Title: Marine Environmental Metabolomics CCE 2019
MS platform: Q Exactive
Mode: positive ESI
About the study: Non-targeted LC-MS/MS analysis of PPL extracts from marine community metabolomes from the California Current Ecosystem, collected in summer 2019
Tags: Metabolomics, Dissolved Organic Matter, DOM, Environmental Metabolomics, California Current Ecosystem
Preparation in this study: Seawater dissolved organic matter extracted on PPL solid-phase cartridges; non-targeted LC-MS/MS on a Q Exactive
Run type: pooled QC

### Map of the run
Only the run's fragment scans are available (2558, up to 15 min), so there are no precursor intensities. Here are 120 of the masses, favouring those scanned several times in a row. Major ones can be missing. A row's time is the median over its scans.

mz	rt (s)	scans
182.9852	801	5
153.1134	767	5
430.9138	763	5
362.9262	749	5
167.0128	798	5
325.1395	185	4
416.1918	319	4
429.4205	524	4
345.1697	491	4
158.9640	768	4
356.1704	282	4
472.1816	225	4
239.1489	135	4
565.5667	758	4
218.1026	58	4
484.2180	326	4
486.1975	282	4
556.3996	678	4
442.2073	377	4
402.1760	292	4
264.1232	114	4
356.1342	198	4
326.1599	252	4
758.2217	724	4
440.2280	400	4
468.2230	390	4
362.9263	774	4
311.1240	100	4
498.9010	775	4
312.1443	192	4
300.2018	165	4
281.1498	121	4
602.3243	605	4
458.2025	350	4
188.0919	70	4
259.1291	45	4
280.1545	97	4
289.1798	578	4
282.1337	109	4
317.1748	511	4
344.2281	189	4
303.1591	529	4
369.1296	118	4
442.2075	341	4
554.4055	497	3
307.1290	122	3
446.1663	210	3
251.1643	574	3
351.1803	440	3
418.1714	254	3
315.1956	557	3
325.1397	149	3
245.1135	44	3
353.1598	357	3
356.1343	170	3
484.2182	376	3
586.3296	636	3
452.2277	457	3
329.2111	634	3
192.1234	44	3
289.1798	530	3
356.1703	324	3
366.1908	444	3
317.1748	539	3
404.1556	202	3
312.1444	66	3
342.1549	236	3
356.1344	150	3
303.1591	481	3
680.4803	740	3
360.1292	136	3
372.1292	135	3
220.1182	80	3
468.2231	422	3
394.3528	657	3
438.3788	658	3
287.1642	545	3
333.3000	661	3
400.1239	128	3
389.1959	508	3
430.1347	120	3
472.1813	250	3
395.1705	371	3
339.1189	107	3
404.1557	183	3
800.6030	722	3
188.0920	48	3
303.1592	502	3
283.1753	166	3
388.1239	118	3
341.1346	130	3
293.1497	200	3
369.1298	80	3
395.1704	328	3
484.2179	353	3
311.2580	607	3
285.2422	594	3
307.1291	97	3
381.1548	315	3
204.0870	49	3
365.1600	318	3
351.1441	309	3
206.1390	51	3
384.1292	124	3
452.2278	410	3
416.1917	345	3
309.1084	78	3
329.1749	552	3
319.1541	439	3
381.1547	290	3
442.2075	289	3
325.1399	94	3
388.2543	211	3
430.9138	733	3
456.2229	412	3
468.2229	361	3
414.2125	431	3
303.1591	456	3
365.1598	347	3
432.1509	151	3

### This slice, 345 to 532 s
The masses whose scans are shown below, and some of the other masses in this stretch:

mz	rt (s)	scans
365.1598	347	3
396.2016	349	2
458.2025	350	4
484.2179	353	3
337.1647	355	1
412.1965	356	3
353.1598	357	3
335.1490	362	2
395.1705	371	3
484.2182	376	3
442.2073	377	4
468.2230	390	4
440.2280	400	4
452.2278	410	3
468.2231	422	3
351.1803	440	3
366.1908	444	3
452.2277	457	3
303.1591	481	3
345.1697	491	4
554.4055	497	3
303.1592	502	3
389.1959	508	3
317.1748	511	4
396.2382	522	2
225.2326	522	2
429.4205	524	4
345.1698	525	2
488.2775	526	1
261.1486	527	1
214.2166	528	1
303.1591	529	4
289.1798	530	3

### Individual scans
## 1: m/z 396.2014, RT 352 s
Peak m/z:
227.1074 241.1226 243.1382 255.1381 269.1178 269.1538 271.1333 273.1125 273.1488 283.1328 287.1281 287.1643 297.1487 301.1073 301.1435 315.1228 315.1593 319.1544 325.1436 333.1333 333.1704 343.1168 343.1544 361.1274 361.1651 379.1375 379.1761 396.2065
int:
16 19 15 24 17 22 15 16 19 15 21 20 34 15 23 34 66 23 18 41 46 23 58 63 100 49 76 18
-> C20H30NO7+; most likely C20H26O7 as [M+NH4]+. No structure assigned. Confidence 0.99.
Peak assignments:
- 243.1382 C16H19O2+
- 255.1381 C17H19O2+
- 269.1178 C17H17O3+
- 269.1538 C18H21O2+
- 271.1333 C17H19O3+
- 273.1488 C17H21O3+
- 287.1281 C17H19O4+
- 287.1643 C18H23O3+
- 297.1487 C19H21O3+
- 301.1073 C17H17O5+
- 315.1593 C19H23O4+
- 319.1544 C18H23O5+
- 333.1704 C19H25O5+
- 343.1544 C20H23O5+
- 361.1651 C20H25O6+
- 379.1761 C20H27O7+
- 396.2065 C20H30NO7+ precursor

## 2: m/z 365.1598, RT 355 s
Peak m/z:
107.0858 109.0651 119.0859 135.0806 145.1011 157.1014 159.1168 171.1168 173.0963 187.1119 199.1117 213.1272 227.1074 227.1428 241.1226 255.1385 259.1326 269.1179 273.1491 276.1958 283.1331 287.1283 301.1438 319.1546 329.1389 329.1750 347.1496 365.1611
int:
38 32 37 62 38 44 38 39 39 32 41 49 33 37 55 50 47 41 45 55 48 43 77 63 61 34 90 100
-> Composition C19H25O7+; not identified further. Confidence 1.00.
Peak assignments:
- 107.0858 C8H11+
- 109.0651 C7H9O+
- 119.0859 C9H11+
- 135.0806 C9H11O+
- 157.1014 C12H13+
- 159.1168 C12H15+
- 171.1168 C13H15+
- 173.0963 C12H13O+
- 187.1119 C13H15O+
- 199.1117 C14H15O+
- 213.1272 C15H17O+
- 227.1074 C15H15O2+
- 241.1226 C16H17O2+
- 255.1385 C17H19O2+
- 269.1179 C17H17O3+
- 273.1491 C17H21O3+
- 283.1331 C18H19O3+
- 287.1283 C17H19O4+
- 301.1438 C18H21O4+
- 319.1546 C18H23O5+
- 329.1389 C19H21O5+
- 347.1496 C19H23O6+
- 365.1611 C19H25O7+ precursor

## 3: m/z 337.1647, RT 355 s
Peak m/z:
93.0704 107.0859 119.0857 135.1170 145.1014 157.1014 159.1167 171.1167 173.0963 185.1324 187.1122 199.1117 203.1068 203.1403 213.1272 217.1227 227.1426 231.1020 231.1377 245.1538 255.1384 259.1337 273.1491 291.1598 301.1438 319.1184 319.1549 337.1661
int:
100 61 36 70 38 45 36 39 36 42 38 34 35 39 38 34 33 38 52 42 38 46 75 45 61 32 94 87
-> C18H25O6+; most likely C18H24O6 as [M+H]+. No structure assigned. Confidence 0.95.
Chance of each structure for C18H24O6 [M+H]+:
- Dihydrotetrodecamycin, CC1OC(=O)C2=C1OC1C(O)C3(O)CCCCC3C(C)(C2=O)C1C (0.10)
- CCCC1C2=C(CCC3=C(CC1CC)C(=O)OC3O)C(O)OC2=O (0.04)
- CC1C2OC(=O)C3C(=O)C(C)(O)OC2C2CCCCC2C1(C)C3=O (0.03)
- not listed (0.83)
Peak assignments:
- 93.0704 C7H9+
- 107.0859 C8H11+
- 119.0857 C9H11+
- 135.1170 C10H15+
- 157.1014 C12H13+
- 159.1167 C12H15+
- 171.1167 C13H15+
- 173.0963 C12H13O+
- 185.1324 C14H17+
- 187.1122 C13H15O+
- 199.1117 C14H15O+
- 203.1068 C13H15O2+
- 217.1227 C14H17O2+
- 231.1020 C14H15O3+
- 245.1538 C16H21O2+
- 255.1384 C17H19O2+
- 259.1337 C16H19O3+
- 273.1491 C17H21O3+
- 291.1598 C17H23O4+
- 301.1438 C18H21O4+
- 319.1549 C18H23O5+
- 337.1661 C18H25O6+ precursor

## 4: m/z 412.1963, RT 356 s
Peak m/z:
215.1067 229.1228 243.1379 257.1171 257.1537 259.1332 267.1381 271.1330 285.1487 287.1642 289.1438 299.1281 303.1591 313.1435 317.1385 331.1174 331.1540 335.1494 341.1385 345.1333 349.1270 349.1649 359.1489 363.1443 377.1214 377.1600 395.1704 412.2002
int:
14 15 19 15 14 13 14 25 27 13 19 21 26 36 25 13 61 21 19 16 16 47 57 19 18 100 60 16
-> C20H30NO8+; most likely C20H26O8 as [M+NH4]+. No structure assigned. Confidence 0.98.
Peak assignments:
- 215.1067 C14H15O2+
- 229.1228 C15H17O2+
- 243.1379 C16H19O2+
- 257.1537 C17H21O2+
- 259.1332 C16H19O3+
- 267.1381 C18H19O2+
- 271.1330 C17H19O3+
- 285.1487 C18H21O3+
- 289.1438 C17H21O4+
- 299.1281 C18H19O4+
- 335.1494 C18H23O6+
- 349.1649 C19H25O6+
- 363.1443 C19H23O7+
- 377.1600 C20H25O7+
- 395.1704 C20H27O8+
- 412.2002 C20H30NO8+ precursor

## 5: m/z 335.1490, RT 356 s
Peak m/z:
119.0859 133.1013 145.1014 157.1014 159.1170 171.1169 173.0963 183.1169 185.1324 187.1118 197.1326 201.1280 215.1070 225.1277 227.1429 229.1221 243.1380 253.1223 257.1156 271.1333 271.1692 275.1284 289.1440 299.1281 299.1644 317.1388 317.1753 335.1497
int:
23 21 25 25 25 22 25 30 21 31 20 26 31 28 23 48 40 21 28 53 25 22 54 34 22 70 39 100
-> Composition C18H23O6+; not identified further. Confidence 1.00.
Peak assignments:
- 119.0859 C9H11+
- 133.1013 C10H13+
- 157.1014 C12H13+
- 159.1170 C12H15+
- 171.1169 C13H15+
- 173.0963 C12H13O+
- 183.1169 C14H15+
- 185.1324 C14H17+
- 187.1118 C13H15O+
- 197.1326 C15H17+
- 201.1280 C14H17O+
- 215.1070 C14H15O2+
- 225.1277 C16H17O+
- 227.1429 C16H19O+
- 243.1380 C16H19O2+
- 271.1333 C17H19O3+
- 275.1284 C16H19O4+
- 289.1440 C17H21O4+
- 299.1281 C18H19O4+
- 317.1388 C18H21O5+
- 335.1497 C18H23O6+ precursor

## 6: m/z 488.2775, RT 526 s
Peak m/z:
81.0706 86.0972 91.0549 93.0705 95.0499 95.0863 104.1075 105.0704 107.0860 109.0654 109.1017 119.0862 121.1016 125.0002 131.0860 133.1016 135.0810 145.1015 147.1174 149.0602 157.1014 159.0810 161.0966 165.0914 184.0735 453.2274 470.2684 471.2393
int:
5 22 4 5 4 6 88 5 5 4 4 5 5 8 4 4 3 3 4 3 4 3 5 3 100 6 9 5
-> LPC 16:4, C24H42NO7P, [M+H]+; lysophosphatidylcholine by its class-specific fragments.
Peak assignments:
- 81.0706 C6H9+
- 86.0972 C5H12N+
- 93.0705 C7H9+
- 95.0863 C7H11+
- 104.1075 C5H14NO+
- 105.0704 C8H9+
- 107.0860 C8H11+
- 109.1017 C8H13+
- 119.0862 C9H11+
- 121.1016 C9H13+
- 125.0002 C2H6O4P+
- 131.0860 C10H11+
- 133.1016 C10H13+
- 147.1174 C11H15+
- 161.0966 C11H13O+
- 184.0735 C5H15NO4P+
- 470.2684 C24H41NO6P+

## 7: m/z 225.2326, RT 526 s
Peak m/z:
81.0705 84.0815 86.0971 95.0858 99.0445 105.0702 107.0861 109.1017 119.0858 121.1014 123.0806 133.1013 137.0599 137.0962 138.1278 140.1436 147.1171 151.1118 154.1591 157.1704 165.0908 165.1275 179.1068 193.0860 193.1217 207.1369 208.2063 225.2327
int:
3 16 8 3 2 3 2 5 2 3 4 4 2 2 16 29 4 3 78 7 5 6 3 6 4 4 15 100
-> C14H29N2+; most likely C14H28N2 as [M+H]+. No structure assigned. Confidence 0.91.
Peak assignments:
- 84.0815 C5H10N+
- 86.0971 C5H12N+
- 95.0858 C7H11+
- 109.1017 C8H13+
- 121.1014 C9H13+
- 138.1278 C9H16N+
- 140.1436 C9H18N+
- 154.1591 C10H20N+
- 157.1704 C9H21N2+
- 208.2063 C14H26N+
- 225.2327 C14H29N2+ precursor

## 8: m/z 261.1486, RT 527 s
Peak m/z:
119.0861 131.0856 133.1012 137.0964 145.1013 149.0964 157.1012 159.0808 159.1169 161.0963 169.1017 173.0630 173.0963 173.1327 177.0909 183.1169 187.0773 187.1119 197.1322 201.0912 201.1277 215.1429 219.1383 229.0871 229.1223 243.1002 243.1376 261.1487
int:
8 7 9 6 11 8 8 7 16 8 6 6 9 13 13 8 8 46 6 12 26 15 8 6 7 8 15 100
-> Composition C16H21O3+; not identified further. Confidence 1.00.
Peak assignments:
- 119.0861 C9H11+
- 131.0856 C10H11+
- 133.1012 C10H13+
- 137.0964 C9H13O+
- 149.0964 C10H13O+
- 157.1012 C12H13+
- 159.0808 C11H11O+
- 159.1169 C12H15+
- 161.0963 C11H13O+
- 169.1017 C13H13+
- 173.0963 C12H13O+
- 173.1327 C13H17+
- 177.0909 C11H13O2+
- 183.1169 C14H15+
- 187.1119 C13H15O+
- 201.0912 C13H13O2+
- 201.1277 C14H17O+
- 215.1429 C15H19O+
- 219.1383 C14H19O2+
- 229.1223 C15H17O2+
- 261.1487 C16H21O3+ precursor

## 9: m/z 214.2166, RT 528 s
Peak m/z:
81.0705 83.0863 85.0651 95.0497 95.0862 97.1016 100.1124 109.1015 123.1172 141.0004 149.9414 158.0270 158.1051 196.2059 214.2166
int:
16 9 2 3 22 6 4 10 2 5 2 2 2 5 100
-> C13H28NO+; most likely C13H27NO as [M+H]+. No structure assigned. Confidence 0.97.
Chance of each structure for C13H27NO [M+H]+:
- 2-aminotridec-4-en-1-ol, CCCCCCCCC=CCC(N)CO (0.23)
- 13-aminotridecan-2-one, CC(=O)CCCCCCCCCCCN (0.13)
- 11-(oxiran-2-yl)undecan-1-amine, NCCCCCCCCCCCC1CO1 (0.08)
- not listed (0.56)
Peak assignments:
- 81.0705 C6H9+
- 83.0863 C6H11+
- 85.0651 C5H9O+
- 95.0862 C7H11+
- 97.1016 C7H13+
- 100.1124 C6H14N+
- 109.1015 C8H13+
- 196.2059 C13H26N+
- 214.2166 C13H28NO+ precursor

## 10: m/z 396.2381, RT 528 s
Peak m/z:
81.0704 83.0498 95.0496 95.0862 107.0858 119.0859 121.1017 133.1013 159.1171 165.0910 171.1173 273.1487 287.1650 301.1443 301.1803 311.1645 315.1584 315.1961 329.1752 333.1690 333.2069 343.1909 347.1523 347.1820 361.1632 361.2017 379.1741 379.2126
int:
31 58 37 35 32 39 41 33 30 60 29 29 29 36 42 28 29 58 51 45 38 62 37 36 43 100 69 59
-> C21H34NO6+; most likely C21H30O6 as [M+NH4]+. No structure assigned. Confidence 0.97.
Peak assignments:
- 81.0704 C6H9+
- 83.0498 C5H7O+
- 95.0496 C6H7O+
- 95.0862 C7H11+
- 107.0858 C8H11+
- 119.0859 C9H11+
- 121.1017 C9H13+
- 133.1013 C10H13+
- 159.1171 C12H15+
- 165.0910 C10H13O2+
- 171.1173 C13H15+
- 287.1650 C18H23O3+
- 301.1443 C18H21O4+
- 301.1803 C19H25O3+
- 311.1645 C20H23O3+
- 315.1961 C20H27O3+
- 329.1752 C20H25O4+
- 333.2069 C20H29O4+
- 343.1909 C21H27O4+
- 361.2017 C21H29O5+
- 379.2126 C21H31O6+

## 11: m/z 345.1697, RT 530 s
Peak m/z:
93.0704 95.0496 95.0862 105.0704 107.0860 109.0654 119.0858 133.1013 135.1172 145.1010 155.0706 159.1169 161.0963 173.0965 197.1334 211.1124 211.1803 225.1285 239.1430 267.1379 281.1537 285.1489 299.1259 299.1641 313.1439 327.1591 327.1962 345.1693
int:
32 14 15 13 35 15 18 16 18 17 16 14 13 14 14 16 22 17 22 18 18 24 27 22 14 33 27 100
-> Composition C20H25O5+; not identified further. Confidence 1.00.
Peak assignments:
- 93.0704 C7H9+
- 95.0496 C6H7O+
- 95.0862 C7H11+
- 105.0704 C8H9+
- 107.0860 C8H11+
- 109.0654 C7H9O+
- 119.0858 C9H11+
- 133.1013 C10H13+
- 135.1172 C10H15+
- 155.0706 C8H11O3+
- 159.1169 C12H15+
- 161.0963 C11H13O+
- 173.0965 C12H13O+
- 197.1334 C15H17+
- 211.1124 C15H15O+
- 225.1285 C16H17O+
- 239.1430 C17H19O+
- 281.1537 C19H21O2+
- 285.1489 C18H21O3+
- 313.1439 C19H21O4+
- 345.1693 C20H25O5+ precursor

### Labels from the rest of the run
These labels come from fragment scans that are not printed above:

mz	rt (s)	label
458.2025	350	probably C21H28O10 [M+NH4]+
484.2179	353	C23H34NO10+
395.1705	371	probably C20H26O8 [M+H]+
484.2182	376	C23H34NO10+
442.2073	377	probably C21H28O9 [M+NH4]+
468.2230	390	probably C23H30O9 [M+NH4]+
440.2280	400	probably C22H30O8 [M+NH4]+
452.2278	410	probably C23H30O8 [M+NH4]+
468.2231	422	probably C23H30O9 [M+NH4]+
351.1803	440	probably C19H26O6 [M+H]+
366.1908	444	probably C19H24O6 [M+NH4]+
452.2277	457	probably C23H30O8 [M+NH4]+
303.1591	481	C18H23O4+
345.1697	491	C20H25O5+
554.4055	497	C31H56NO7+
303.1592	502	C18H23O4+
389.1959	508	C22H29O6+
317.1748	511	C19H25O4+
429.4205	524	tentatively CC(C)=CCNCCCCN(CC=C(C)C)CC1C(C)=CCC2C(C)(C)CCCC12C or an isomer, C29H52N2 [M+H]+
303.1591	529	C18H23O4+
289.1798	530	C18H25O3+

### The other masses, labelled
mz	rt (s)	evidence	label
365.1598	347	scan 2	C19H25O7+
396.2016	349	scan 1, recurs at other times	probably C20H26O7 [M+NH4]+ (perhaps background, or a peak's tail)
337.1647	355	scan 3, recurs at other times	probably C18H24O6 [M+H]+ (perhaps background, or a peak's tail)
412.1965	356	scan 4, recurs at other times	probably C20H26O8 [M+NH4]+ (perhaps background, or a peak's tail)
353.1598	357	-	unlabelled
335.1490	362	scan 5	C18H23O6+
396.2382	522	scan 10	probably C21H30O6 [M+NH4]+
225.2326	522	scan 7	probably C14H28N2 [M+H]+
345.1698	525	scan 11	C20H25O5+
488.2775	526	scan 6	LPC 16:4, C24H42NO7P [M+H]+
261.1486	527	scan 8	C16H21O3+
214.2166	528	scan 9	probably C13H27NO [M+H]+